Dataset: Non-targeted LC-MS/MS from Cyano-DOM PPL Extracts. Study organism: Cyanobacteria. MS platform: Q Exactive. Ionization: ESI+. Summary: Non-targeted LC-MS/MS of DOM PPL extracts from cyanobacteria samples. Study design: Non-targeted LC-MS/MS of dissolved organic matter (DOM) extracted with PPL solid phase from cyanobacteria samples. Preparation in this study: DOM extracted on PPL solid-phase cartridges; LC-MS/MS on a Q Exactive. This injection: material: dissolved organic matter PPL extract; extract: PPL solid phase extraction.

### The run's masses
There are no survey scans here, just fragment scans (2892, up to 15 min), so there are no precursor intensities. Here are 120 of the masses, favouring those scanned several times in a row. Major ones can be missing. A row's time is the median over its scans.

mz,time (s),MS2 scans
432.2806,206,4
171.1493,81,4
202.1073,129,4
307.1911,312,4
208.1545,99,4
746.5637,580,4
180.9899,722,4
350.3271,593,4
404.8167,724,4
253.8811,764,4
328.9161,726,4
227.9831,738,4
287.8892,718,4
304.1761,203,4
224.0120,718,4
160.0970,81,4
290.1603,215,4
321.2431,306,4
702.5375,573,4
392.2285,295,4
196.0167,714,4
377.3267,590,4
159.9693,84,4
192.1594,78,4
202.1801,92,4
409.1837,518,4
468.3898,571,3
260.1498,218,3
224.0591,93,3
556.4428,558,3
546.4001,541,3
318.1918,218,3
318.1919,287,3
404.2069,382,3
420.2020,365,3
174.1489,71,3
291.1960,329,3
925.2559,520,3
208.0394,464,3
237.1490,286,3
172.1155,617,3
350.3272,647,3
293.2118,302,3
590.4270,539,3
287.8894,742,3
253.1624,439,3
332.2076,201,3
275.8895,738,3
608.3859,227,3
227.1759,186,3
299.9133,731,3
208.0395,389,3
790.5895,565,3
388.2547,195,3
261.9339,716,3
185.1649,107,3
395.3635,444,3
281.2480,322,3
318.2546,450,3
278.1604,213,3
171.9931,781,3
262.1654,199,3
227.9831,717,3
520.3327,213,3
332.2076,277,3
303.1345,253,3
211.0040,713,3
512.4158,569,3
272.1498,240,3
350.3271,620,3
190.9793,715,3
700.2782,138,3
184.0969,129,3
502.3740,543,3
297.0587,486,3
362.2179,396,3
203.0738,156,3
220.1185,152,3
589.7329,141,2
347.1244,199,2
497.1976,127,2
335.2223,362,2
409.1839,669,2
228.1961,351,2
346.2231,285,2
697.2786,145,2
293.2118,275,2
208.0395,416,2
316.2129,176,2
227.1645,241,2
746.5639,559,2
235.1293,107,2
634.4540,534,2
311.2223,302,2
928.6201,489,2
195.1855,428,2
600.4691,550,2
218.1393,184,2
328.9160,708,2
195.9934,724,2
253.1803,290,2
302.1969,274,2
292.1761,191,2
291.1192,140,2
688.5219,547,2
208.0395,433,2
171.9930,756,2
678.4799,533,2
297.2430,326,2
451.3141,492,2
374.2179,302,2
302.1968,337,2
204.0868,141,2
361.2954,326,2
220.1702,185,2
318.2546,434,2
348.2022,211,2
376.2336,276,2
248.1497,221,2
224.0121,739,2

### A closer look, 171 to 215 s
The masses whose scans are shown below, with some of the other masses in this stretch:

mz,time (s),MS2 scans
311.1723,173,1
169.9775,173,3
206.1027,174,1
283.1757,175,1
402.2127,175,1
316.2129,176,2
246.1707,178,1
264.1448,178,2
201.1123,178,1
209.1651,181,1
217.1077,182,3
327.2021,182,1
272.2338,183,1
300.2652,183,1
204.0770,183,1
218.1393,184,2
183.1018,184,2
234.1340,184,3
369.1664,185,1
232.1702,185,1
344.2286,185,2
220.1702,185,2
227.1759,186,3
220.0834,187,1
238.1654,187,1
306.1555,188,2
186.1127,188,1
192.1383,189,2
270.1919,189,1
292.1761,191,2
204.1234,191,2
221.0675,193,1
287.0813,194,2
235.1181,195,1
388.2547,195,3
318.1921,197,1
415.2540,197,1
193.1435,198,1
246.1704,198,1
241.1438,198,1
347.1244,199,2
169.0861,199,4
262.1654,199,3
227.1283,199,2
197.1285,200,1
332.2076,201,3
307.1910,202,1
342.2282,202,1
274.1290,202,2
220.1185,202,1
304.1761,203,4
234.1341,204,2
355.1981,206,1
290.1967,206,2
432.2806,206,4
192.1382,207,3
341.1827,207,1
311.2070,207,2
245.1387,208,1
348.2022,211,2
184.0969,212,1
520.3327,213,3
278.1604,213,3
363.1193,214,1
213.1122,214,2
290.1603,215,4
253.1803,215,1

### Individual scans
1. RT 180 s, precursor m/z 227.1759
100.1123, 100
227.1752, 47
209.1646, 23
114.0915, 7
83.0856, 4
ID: Composition C12H23N2O2+; not identified further.
Peak assignments: m/z 227.1752 C12H23N2O2+ precursor | m/z 209.1646 C12H21N2O+ loss of H2O | m/z 114.0915 C6H12NO+ loss of C6H11NO | m/z 100.1123 C6H14N+ loss of C6H9NO2 | m/z 83.0856 C6H11+ loss of C6H12N2O2

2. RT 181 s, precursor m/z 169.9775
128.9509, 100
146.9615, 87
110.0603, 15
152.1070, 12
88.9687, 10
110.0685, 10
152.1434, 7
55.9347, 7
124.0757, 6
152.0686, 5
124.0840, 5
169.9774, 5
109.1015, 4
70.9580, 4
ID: Reads as iron adduct ion (FeC4H6N2O2+).

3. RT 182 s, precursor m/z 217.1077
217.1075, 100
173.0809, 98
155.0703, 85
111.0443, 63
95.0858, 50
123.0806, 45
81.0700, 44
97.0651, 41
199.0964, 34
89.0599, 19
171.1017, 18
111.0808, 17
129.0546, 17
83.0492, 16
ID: Tentative composition C10H17O5+.
Peak assignments: m/z 217.1075 C10H17O5+ precursor | m/z 199.0964 C10H15O4+ loss of H2O | m/z 173.0809 C8H13O4+ loss of C2H4O | m/z 171.1017 C9H15O3+ loss of CH2O2 | m/z 155.0703 C8H11O3+ loss of C2H6O2 | m/z 129.0546 C6H9O3+ loss of C4H8O2 | m/z 123.0806 C8H11O+ loss of C2H6O4 | m/z 111.0808 C7H11O+ loss of C3H6O4 | m/z 111.0443 C6H7O2+ loss of C4H10O3 | m/z 97.0651 C6H9O+ loss of C4H8O4 | m/z 95.0858 C7H11+ loss of C3H6O5 | m/z 89.0599 C4H9O2+ loss of C6H8O3 | m/z 83.0492 C5H7O+ loss of C5H10O4 | m/z 81.0700 C6H9+ loss of C4H8O5

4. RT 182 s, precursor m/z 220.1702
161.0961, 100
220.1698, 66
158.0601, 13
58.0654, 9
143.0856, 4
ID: Composition C14H22NO+; not identified further.
Peak assignments: m/z 220.1698 C14H22NO+ precursor | m/z 161.0961 C11H13O+ loss of C3H9N | m/z 58.0654 C3H8N+ loss of C11H14O

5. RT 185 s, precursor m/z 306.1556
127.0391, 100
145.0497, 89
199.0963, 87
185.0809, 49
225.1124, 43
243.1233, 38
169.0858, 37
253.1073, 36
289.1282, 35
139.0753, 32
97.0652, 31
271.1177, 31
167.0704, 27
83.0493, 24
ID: Ion C13H24NO7+, likely [M+NH4]+ of C13H20O7; structure open.
Peak assignments: m/z 289.1282 C13H21O7+ loss of NH3 | m/z 271.1177 C13H19O6+ loss of H2O + NH3 | m/z 253.1073 C13H17O5+ loss of 2 H2O + NH3 | m/z 243.1233 C12H19O5+ loss of CH5NO2 | m/z 225.1124 C12H17O4+ | m/z 199.0963 C10H15O4+ loss of C3H9NO3 | m/z 185.0809 C9H13O4+ loss of C4H11NO3 | m/z 169.0858 C9H13O3+ loss of C4H11NO4 | m/z 167.0704 C9H11O3+ | m/z 145.0497 C6H9O4+ loss of C7H15NO3 | m/z 139.0753 C8H11O2+ loss of C5H13NO5 | m/z 127.0391 C6H7O3+ loss of C7H17NO4 | m/z 97.0652 C6H9O+ | m/z 83.0493 C5H7O+

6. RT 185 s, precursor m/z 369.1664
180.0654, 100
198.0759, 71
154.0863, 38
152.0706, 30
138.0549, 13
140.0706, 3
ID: Formula candidates: C17H25N2O7+ 0.65. If C17H25N2O7+: fragment formulas: 198.0759 C9H12NO4+, 180.0654 C9H10NO3+, 154.0863 C8H12NO2+, 152.0706 C8H10NO2+, 138.0549 C7H8NO2+. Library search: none.

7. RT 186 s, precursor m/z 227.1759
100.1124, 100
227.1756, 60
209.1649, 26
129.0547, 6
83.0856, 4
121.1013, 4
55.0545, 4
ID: Composition C12H23N2O2+; not identified further.
Peak assignments: m/z 227.1756 C12H23N2O2+ precursor | m/z 209.1649 C12H21N2O+ loss of H2O | m/z 100.1124 C6H14N+ loss of C6H9NO2 | m/z 83.0856 C6H11+ loss of C6H12N2O2

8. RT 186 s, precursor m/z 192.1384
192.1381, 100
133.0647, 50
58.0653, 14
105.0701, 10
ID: Composition C12H18NO+; not identified further.
Peak assignments: m/z 192.1381 C12H18NO+ precursor | m/z 133.0647 C9H9O+ loss of C3H9N | m/z 105.0701 C8H9+ loss of C4H9NO | m/z 58.0653 C3H8N+ loss of C9H10O

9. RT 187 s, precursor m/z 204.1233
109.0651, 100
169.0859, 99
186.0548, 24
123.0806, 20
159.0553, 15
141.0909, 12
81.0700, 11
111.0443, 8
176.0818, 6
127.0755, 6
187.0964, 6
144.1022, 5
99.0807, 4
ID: Composition C9H18NO4+; not identified further.
Peak assignments: m/z 187.0964 C9H15O4+ loss of NH3 | m/z 169.0859 C9H13O3+ loss of H2O + NH3 | m/z 141.0909 C8H13O2+ loss of CH5NO2 | m/z 127.0755 C7H11O2+ loss of C2H7NO2 | m/z 123.0806 C8H11O+ | m/z 111.0443 C6H7O2+ | m/z 109.0651 C7H9O+ | m/z 81.0700 C6H9+ loss of C3H9NO4

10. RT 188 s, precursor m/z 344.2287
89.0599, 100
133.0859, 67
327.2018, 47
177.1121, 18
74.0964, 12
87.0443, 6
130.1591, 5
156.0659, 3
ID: [M+NH4]+ of C14H30O8: heptaethylene glycol, OCCOCCOCCOCCOCCOCCOCCO. Class: Organooxygen compounds.
Peak assignments: m/z 327.2018 C14H31O8+ loss of NH3 | m/z 177.1121 C8H17O4+ from *CCOCCOCCOCCO | m/z 133.0859 C6H13O3+ from *CCOCCOCCO | m/z 89.0599 C4H9O2+ from *CCOCCO | m/z 87.0443 C4H7O2+
Candidates for C14H30O8 [M+NH4]+, with the chance of each: heptaethylene glycol, OCCOCCOCCOCCOCCOCCOCCO: 95% | something else: 5%

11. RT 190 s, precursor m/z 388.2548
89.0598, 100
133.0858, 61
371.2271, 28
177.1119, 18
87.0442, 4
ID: [M+NH4]+ of C16H34O9: Octaethylene glycol, OCCOCCOCCOCCOCCOCCOCCOCCO.
Peak assignments: m/z 371.2271 C16H35O9+ loss of NH3 | m/z 177.1119 C8H17O4+ from *CCOCCOCCOCCO | m/z 133.0858 C6H13O3+ from *CCOCCOCCO | m/z 89.0598 C4H9O2+ from *CCOCCO
Candidates for C16H34O9 [M+NH4]+, with the chance of each: Octaethylene glycol, OCCOCCOCCOCCOCCOCCOCCOCCO: 91% | something else: 9%

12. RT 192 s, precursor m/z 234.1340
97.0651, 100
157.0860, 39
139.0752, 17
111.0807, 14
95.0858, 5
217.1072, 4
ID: Composition C10H20NO5+; not identified further.
Peak assignments: m/z 217.1072 C10H17O5+ loss of NH3 | m/z 157.0860 C8H13O3+ loss of C2H7NO2 | m/z 139.0752 C8H11O2+ | m/z 111.0807 C7H11O+ loss of C3H9NO4 | m/z 97.0651 C6H9O+ loss of C4H11NO4 | m/z 95.0858 C7H11+ loss of C3H9NO5

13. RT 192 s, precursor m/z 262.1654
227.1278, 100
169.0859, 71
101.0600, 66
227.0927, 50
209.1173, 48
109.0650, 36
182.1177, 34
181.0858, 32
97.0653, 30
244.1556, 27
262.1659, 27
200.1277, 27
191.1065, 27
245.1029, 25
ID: Tentative composition C12H24NO5+.
Peak assignments: m/z 262.1659 C12H24NO5+ precursor | m/z 244.1556 C12H22NO4+ loss of H2O | m/z 227.1278 C12H19O4+ loss of H2O + NH3 | m/z 209.1173 C12H17O3+ loss of 2 H2O + NH3 | m/z 200.1277 C10H18NO3+ loss of C2H6O2 | m/z 191.1065 C12H15O2+ | m/z 182.1177 C10H16NO2+ | m/z 181.0858 C10H13O3+ | m/z 169.0859 C9H13O3+ | m/z 109.0650 C7H9O+ | m/z 101.0600 C5H9O2+ loss of C7H15NO3 | m/z 97.0653 C6H9O+ loss of C6H15NO4

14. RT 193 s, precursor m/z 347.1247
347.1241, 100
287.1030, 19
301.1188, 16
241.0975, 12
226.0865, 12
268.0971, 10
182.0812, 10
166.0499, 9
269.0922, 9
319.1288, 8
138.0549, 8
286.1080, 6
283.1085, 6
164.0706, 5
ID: Composition C17H19N2O6+; not identified further.
Peak assignments: m/z 347.1241 C17H19N2O6+ precursor | m/z 319.1288 C16H19N2O5+ loss of CO | m/z 301.1188 C16H17N2O4+ loss of CH2O2 | m/z 287.1030 C15H15N2O4+ loss of C2H4O2 | m/z 286.1080 C16H16NO4+ loss of CH3NO2 | m/z 283.1085 C16H15N2O3+ loss of CH2O2 + H2O | m/z 269.0922 C15H13N2O3+ loss of C2H6O3 | m/z 268.0971 C16H14NO3+ loss of CH5NO3 | m/z 241.0975 C14H13N2O2+ loss of C3H6O4 | m/z 226.0865 C14H12NO2+ loss of C3H7NO4 | m/z 182.0812 C9H12NO3+ loss of C8H7NO3 | m/z 166.0499 C8H8NO3+ loss of C9H11NO3 | m/z 164.0706 C9H10NO2+ loss of C8H9NO4 | m/z 138.0549 C7H8NO2+

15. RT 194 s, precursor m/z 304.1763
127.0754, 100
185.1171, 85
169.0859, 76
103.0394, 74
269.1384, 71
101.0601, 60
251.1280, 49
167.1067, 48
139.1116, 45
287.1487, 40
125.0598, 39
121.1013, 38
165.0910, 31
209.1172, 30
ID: Composition C14H26NO6+; not identified further.
Peak assignments: m/z 287.1487 C14H23O6+ loss of NH3 | m/z 269.1384 C14H21O5+ loss of H2O + NH3 | m/z 251.1280 C14H19O4+ loss of 2 H2O + NH3 | m/z 209.1172 C12H17O3+ | m/z 185.1171 C10H17O3+ loss of C4H9NO3 | m/z 169.0859 C9H13O3+ loss of C5H13NO3 | m/z 167.1067 C10H15O2+ loss of C4H11NO4 | m/z 165.0910 C10H13O2+ | m/z 139.1116 C9H15O+ loss of C5H11NO5 | m/z 127.0754 C7H11O2+ loss of C7H15NO4 | m/z 125.0598 C7H9O2+ loss of C7H17NO4 | m/z 121.1013 C9H13+ loss of C5H13NO6 | m/z 103.0394 C4H7O3+ | m/z 101.0601 C5H9O2+

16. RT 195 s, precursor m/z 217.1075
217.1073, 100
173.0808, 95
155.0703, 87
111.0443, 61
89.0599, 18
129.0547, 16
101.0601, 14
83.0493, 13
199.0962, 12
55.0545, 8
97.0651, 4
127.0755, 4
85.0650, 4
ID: Composition C10H17O5+; not identified further.
Peak assignments: m/z 217.1073 C10H17O5+ precursor | m/z 199.0962 C10H15O4+ loss of H2O | m/z 173.0808 C8H13O4+ loss of C2H4O | m/z 155.0703 C8H11O3+ loss of C2H6O2 | m/z 129.0547 C6H9O3+ loss of C4H8O2 | m/z 127.0755 C7H11O2+ loss of C3H6O3 | m/z 111.0443 C6H7O2+ loss of C4H10O3 | m/z 101.0601 C5H9O2+ loss of C5H8O3 | m/z 97.0651 C6H9O+ loss of C4H8O4 | m/z 89.0599 C4H9O2+ loss of C6H8O3 | m/z 83.0493 C5H7O+ loss of C5H10O4 | m/z 55.0545 C4H7+ loss of C6H10O5

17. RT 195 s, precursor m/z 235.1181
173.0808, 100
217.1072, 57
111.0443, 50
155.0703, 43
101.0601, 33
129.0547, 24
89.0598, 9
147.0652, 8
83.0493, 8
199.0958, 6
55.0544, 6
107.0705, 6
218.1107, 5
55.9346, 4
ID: Tentatively 6-[2-(2-hydroxyethoxy)ethoxy]-6-oxohexanoic acid, O=C(O)CCCCC(=O)OCCOCCO (C10H18O6, [M+H]+).
Peak assignments: m/z 217.1072 C10H17O5+ loss of H2O | m/z 199.0958 C10H15O4+ loss of 2 H2O | m/z 173.0808 C8H13O4+ loss of C2H6O2 | m/z 155.0703 C8H11O3+ | m/z 147.0652 C6H11O4+ loss of C4H8O2 | m/z 129.0547 C6H9O3+ loss of C4H10O3 | m/z 111.0443 C6H7O2+ | m/z 107.0705 C4H11O3+ loss of C6H8O3 | m/z 101.0601 C5H9O2+ loss of C5H10O4 | m/z 89.0598 C4H9O2+ loss of C6H10O4 | m/z 83.0493 C5H7O+ loss of C5H12O5 | m/z 55.0544 C4H7+ loss of C6H12O6
Candidates for C10H18O6 [M+H]+, with the chance of each: 6-[2-(2-hydroxyethoxy)ethoxy]-6-oxohexanoic acid, O=C(O)CCCCC(=O)OCCOCCO: 53% | bis(2-hydroxyethyl) hexanedioate, O=C(CCCCC(=O)OCCO)OCCO: 18% | something else: 29%

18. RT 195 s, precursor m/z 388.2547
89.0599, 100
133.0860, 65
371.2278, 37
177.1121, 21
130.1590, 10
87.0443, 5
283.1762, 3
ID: [M+NH4]+ of C16H34O9: Octaethylene glycol, OCCOCCOCCOCCOCCOCCOCCOCCO.
Peak assignments: m/z 371.2278 C16H35O9+ loss of NH3 | m/z 177.1121 C8H17O4+ from *CCOCCOCCOCCO | m/z 133.0860 C6H13O3+ from *CCOCCOCCO | m/z 89.0599 C4H9O2+ from *CCOCCO | m/z 87.0443 C4H7O2+
Candidates for C16H34O9 [M+NH4]+, with the chance of each: Octaethylene glycol, OCCOCCOCCOCCOCCOCCOCCOCCO: 91% | something else: 9%

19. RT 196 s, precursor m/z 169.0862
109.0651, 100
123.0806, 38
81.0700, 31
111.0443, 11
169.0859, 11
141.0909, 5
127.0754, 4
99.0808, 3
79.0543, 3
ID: Composition C9H13O3+; not identified further.
Peak assignments: m/z 169.0859 C9H13O3+ precursor | m/z 141.0909 C8H13O2+ loss of CO | m/z 127.0754 C7H11O2+ loss of C2H2O | m/z 123.0806 C8H11O+ loss of CH2O2 | m/z 111.0443 C6H7O2+ loss of C3H6O | m/z 109.0651 C7H9O+ loss of C2H4O2 | m/z 81.0700 C6H9+ loss of C3H4O3

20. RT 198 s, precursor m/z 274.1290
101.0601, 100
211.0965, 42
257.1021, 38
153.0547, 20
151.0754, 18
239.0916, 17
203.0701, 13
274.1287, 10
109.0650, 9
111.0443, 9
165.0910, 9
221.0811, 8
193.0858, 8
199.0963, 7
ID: Ion C12H20NO6+, likely [M+NH4]+ of C12H16O6; structure open.
Peak assignments: m/z 274.1287 C12H20NO6+ precursor | m/z 257.1021 C12H17O6+ loss of NH3 | m/z 239.0916 C12H15O5+ loss of H2O + NH3 | m/z 221.0811 C12H13O4+ loss of 2 H2O + NH3 | m/z 211.0965 C11H15O4+ loss of CH5NO2 | m/z 203.0701 C12H11O3+ | m/z 199.0963 C10H15O4+ loss of C2H5NO2 | m/z 193.0858 C11H13O3+ | m/z 165.0910 C10H13O2+ loss of C2H7NO4 | m/z 153.0547 C8H9O3+ loss of C4H11NO3 | m/z 151.0754 C9H11O2+ loss of C3H9NO4 | m/z 111.0443 C6H7O2+ loss of C6H13NO4 | m/z 109.0650 C7H9O+ loss of C5H11NO5 | m/z 101.0601 C5H9O2+ loss of C7H11NO4

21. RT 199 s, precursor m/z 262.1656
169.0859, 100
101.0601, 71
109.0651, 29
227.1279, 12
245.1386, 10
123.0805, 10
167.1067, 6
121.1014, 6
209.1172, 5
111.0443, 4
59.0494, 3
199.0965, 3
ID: Ion C12H24NO5+, likely [M+NH4]+ of C12H20O5; structure open.
Peak assignments: m/z 245.1386 C12H21O5+ loss of NH3 | m/z 227.1279 C12H19O4+ loss of H2O + NH3 | m/z 209.1172 C12H17O3+ loss of 2 H2O + NH3 | m/z 169.0859 C9H13O3+ | m/z 167.1067 C10H15O2+ | m/z 123.0805 C8H11O+ | m/z 121.1014 C9H13+ | m/z 111.0443 C6H7O2+ | m/z 109.0651 C7H9O+ | m/z 101.0601 C5H9O2+ loss of C7H15NO3

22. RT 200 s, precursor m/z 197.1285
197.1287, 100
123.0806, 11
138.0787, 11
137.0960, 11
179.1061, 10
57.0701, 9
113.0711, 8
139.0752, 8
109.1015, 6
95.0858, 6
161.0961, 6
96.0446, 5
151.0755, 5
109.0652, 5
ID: Tentative composition C10H17N2O2+. This spectrum alone may not be enough to confirm it.
Peak assignments: m/z 197.1287 C10H17N2O2+ precursor | m/z 151.0755 C9H11O2+ loss of CH6N2 | m/z 139.0752 C8H11O2+ loss of C2H6N2 | m/z 138.0787 C7H10N2O+• | m/z 137.0960 C9H13O+ loss of CH4N2O | m/z 123.0806 C8H11O+ loss of C2H6N2O | m/z 113.0711 C5H9N2O+ loss of C5H8O | m/z 109.1015 C8H13+ loss of C2H4N2O2 | m/z 109.0652 C7H9O+ loss of C3H8N2O | m/z 96.0446 C5H6NO+ loss of C5H11NO | m/z 95.0858 C7H11+ loss of C3H6N2O2 | m/z 57.0701 C4H9+ loss of C6H8N2O2

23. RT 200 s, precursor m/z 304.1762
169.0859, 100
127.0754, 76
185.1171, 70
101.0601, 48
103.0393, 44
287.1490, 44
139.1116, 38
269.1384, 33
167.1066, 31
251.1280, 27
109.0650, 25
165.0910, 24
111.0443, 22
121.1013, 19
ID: Ion C14H26NO6+, likely [M+NH4]+ of C14H22O6; structure open.
Peak assignments: m/z 287.1490 C14H23O6+ loss of NH3 | m/z 269.1384 C14H21O5+ loss of H2O + NH3 | m/z 251.1280 C14H19O4+ loss of 2 H2O + NH3 | m/z 185.1171 C10H17O3+ loss of C4H9NO3 | m/z 169.0859 C9H13O3+ loss of C5H13NO3 | m/z 167.1066 C10H15O2+ loss of C4H11NO4 | m/z 165.0910 C10H13O2+ | m/z 139.1116 C9H15O+ loss of C5H11NO5 | m/z 127.0754 C7H11O2+ loss of C7H15NO4 | m/z 121.1013 C9H13+ loss of C5H13NO6 | m/z 111.0443 C6H7O2+ loss of C8H19NO4 | m/z 109.0650 C7H9O+ loss of C7H17NO5 | m/z 103.0393 C4H7O3+ | m/z 101.0601 C5H9O2+

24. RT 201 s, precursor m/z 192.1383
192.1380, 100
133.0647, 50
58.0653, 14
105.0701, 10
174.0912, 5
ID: Composition C12H18NO+; not identified further.
Peak assignments: m/z 192.1380 C12H18NO+ precursor | m/z 133.0647 C9H9O+ loss of C3H9N | m/z 105.0701 C8H9+ loss of C4H9NO | m/z 58.0653 C3H8N+ loss of C9H10O

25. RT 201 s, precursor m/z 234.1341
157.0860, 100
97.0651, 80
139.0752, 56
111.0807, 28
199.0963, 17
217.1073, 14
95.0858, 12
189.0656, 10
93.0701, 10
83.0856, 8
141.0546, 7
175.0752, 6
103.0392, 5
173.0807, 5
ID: Composition C10H20NO5+; not identified further.
Peak assignments: m/z 217.1073 C10H17O5+ loss of NH3 | m/z 199.0963 C10H15O4+ loss of H2O + NH3 | m/z 173.0807 C8H13O4+ loss of C2H7NO | m/z 157.0860 C8H13O3+ loss of C2H7NO2 | m/z 141.0546 C7H9O3+ | m/z 139.0752 C8H11O2+ | m/z 111.0807 C7H11O+ loss of C3H9NO4 | m/z 103.0392 C4H7O3+ loss of C6H13NO2 | m/z 97.0651 C6H9O+ loss of C4H11NO4 | m/z 95.0858 C7H11+ loss of C3H9NO5 | m/z 93.0701 C7H9+ | m/z 83.0856 C6H11+ loss of C4H9NO5

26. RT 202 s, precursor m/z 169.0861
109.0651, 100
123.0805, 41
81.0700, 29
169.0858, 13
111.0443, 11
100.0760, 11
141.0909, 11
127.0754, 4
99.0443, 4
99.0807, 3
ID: Composition C9H13O3+; not identified further.
Peak assignments: m/z 169.0858 C9H13O3+ precursor | m/z 141.0909 C8H13O2+ loss of CO | m/z 127.0754 C7H11O2+ loss of C2H2O | m/z 123.0805 C8H11O+ loss of CH2O2 | m/z 111.0443 C6H7O2+ loss of C3H6O | m/z 109.0651 C7H9O+ loss of C2H4O2 | m/z 81.0700 C6H9+ loss of C3H4O3

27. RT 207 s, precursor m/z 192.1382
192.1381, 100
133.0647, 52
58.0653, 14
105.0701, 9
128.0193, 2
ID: Composition C12H18NO+; not identified further.
Peak assignments: m/z 192.1381 C12H18NO+ precursor | m/z 133.0647 C9H9O+ loss of C3H9N | m/z 105.0701 C8H9+ loss of C4H9NO | m/z 58.0653 C3H8N+ loss of C9H10O

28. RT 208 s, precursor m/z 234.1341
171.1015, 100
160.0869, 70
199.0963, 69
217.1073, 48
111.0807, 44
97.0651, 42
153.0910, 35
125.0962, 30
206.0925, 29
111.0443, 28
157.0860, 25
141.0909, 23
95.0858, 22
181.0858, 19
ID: Ion C10H20NO5+, likely [M+NH4]+ of C10H16O5; structure open.
Peak assignments: m/z 217.1073 C10H17O5+ loss of NH3 | m/z 199.0963 C10H15O4+ loss of H2O + NH3 | m/z 181.0858 C10H13O3+ loss of 2 H2O + NH3 | m/z 171.1015 C9H15O3+ loss of CH5NO2 | m/z 157.0860 C8H13O3+ loss of C2H7NO2 | m/z 153.0910 C9H13O2+ | m/z 141.0909 C8H13O2+ loss of C2H7NO3 | m/z 125.0962 C8H13O+ loss of C2H7NO4 | m/z 111.0807 C7H11O+ loss of C3H9NO4 | m/z 111.0443 C6H7O2+ | m/z 97.0651 C6H9O+ loss of C4H11NO4 | m/z 95.0858 C7H11+ loss of C3H9NO5

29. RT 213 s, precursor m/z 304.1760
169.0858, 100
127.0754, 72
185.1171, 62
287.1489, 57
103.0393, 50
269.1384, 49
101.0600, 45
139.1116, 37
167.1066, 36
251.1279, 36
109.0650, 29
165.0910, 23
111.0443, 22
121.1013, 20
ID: Composition C14H26NO6+; not identified further.
Peak assignments: m/z 287.1489 C14H23O6+ loss of NH3 | m/z 269.1384 C14H21O5+ loss of H2O + NH3 | m/z 251.1279 C14H19O4+ loss of 2 H2O + NH3 | m/z 185.1171 C10H17O3+ loss of C4H9NO3 | m/z 169.0858 C9H13O3+ loss of C5H13NO3 | m/z 167.1066 C10H15O2+ loss of C4H11NO4 | m/z 165.0910 C10H13O2+ | m/z 139.1116 C9H15O+ loss of C5H11NO5 | m/z 127.0754 C7H11O2+ loss of C7H15NO4 | m/z 121.1013 C9H13+ loss of C5H13NO6 | m/z 111.0443 C6H7O2+ loss of C8H19NO4 | m/z 109.0650 C7H9O+ loss of C7H17NO5 | m/z 103.0393 C4H7O3+ | m/z 101.0600 C5H9O2+

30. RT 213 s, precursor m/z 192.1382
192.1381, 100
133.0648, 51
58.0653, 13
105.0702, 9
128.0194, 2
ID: Composition C12H18NO+; not identified further.
Peak assignments: m/z 192.1381 C12H18NO+ precursor | m/z 133.0648 C9H9O+ loss of C3H9N | m/z 105.0702 C8H9+ loss of C4H9NO | m/z 58.0653 C3H8N+ loss of C9H10O

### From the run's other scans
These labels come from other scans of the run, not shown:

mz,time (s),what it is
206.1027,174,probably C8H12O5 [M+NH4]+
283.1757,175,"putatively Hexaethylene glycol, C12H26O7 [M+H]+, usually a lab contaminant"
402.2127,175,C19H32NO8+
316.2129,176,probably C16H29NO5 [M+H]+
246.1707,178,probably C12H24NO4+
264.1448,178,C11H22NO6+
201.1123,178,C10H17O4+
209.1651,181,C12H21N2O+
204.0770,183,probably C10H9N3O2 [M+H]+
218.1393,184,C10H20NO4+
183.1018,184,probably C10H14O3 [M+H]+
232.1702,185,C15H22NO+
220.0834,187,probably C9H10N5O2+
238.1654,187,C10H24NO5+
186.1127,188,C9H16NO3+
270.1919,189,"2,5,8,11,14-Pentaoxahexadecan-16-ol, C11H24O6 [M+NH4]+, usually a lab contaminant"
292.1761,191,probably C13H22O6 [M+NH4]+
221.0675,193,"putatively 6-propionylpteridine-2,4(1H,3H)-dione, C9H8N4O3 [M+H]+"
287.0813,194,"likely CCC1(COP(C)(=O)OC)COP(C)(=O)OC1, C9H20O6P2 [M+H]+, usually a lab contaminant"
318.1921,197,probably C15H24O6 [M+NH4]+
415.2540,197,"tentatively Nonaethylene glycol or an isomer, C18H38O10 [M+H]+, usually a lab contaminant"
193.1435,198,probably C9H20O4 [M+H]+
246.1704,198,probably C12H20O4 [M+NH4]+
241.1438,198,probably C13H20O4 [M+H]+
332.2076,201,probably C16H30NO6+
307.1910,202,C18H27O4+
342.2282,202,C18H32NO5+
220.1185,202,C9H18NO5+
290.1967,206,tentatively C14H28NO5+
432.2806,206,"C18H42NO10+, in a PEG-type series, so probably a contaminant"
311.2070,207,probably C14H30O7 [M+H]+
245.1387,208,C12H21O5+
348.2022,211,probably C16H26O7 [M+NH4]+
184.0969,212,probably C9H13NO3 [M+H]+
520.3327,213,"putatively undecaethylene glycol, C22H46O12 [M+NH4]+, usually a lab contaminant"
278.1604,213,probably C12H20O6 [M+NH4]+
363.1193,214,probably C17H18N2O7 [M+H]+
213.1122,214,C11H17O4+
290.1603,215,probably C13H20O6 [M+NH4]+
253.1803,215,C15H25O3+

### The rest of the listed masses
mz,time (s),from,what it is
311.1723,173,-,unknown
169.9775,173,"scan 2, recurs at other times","probably an iron adduct ion (perhaps background, or a peak's tail)"
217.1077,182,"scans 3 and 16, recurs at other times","tentatively C10H17O5+ (perhaps background, or a peak's tail)"
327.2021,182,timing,"probably [M+H]+ of the molecule that gives 344.2286 (heptaethylene glycol), usually a lab contaminant"
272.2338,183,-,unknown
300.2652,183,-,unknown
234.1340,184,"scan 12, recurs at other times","C10H20NO5+ (perhaps background, or a peak's tail)"
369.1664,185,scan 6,unknown
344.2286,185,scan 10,"heptaethylene glycol, C14H30O8 [M+NH4]+, usually a lab contaminant"
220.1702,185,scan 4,C14H22NO+
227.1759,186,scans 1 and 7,C12H23N2O2+
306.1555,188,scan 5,probably C13H20O7 [M+NH4]+
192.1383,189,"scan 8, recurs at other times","C12H18NO+ (perhaps background, or a peak's tail)"
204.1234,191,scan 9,C9H18NO4+
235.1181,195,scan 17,"tentatively 6-[2-(2-hydroxyethoxy)ethoxy]-6-oxohexanoic acid, C10H18O6 [M+H]+, usually a lab contaminant"
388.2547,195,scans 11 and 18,"Octaethylene glycol, C16H34O9 [M+NH4]+, usually a lab contaminant"
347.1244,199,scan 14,C17H19N2O6+
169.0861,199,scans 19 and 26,C9H13O3+
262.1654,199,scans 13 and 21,probably C12H20O5 [M+NH4]+
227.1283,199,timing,probably [M+H-H2O]+ of the molecule that gives 262.1654 (C12H20O5)
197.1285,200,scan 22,tentatively C10H17N2O2+
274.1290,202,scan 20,probably C12H16O6 [M+NH4]+
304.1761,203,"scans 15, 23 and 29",probably C14H22O6 [M+NH4]+
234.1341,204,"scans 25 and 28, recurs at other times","probably C10H16O5 [M+NH4]+ (perhaps background, or a peak's tail)"
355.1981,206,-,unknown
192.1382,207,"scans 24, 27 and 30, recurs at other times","C12H18NO+ (perhaps background, or a peak's tail)"
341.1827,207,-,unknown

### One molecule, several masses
- At 185 s, 2 masses probably come from one molecule, heptaethylene glycol (C14H30O8), usually a lab contaminant: 344.2286 [M+NH4]+ and 327.2021 [M+H]+.
- At 199 s, 2 masses probably come from one molecule, C12H20O5: 262.1654 [M+NH4]+ and 227.1283 [M+H-H2O]+.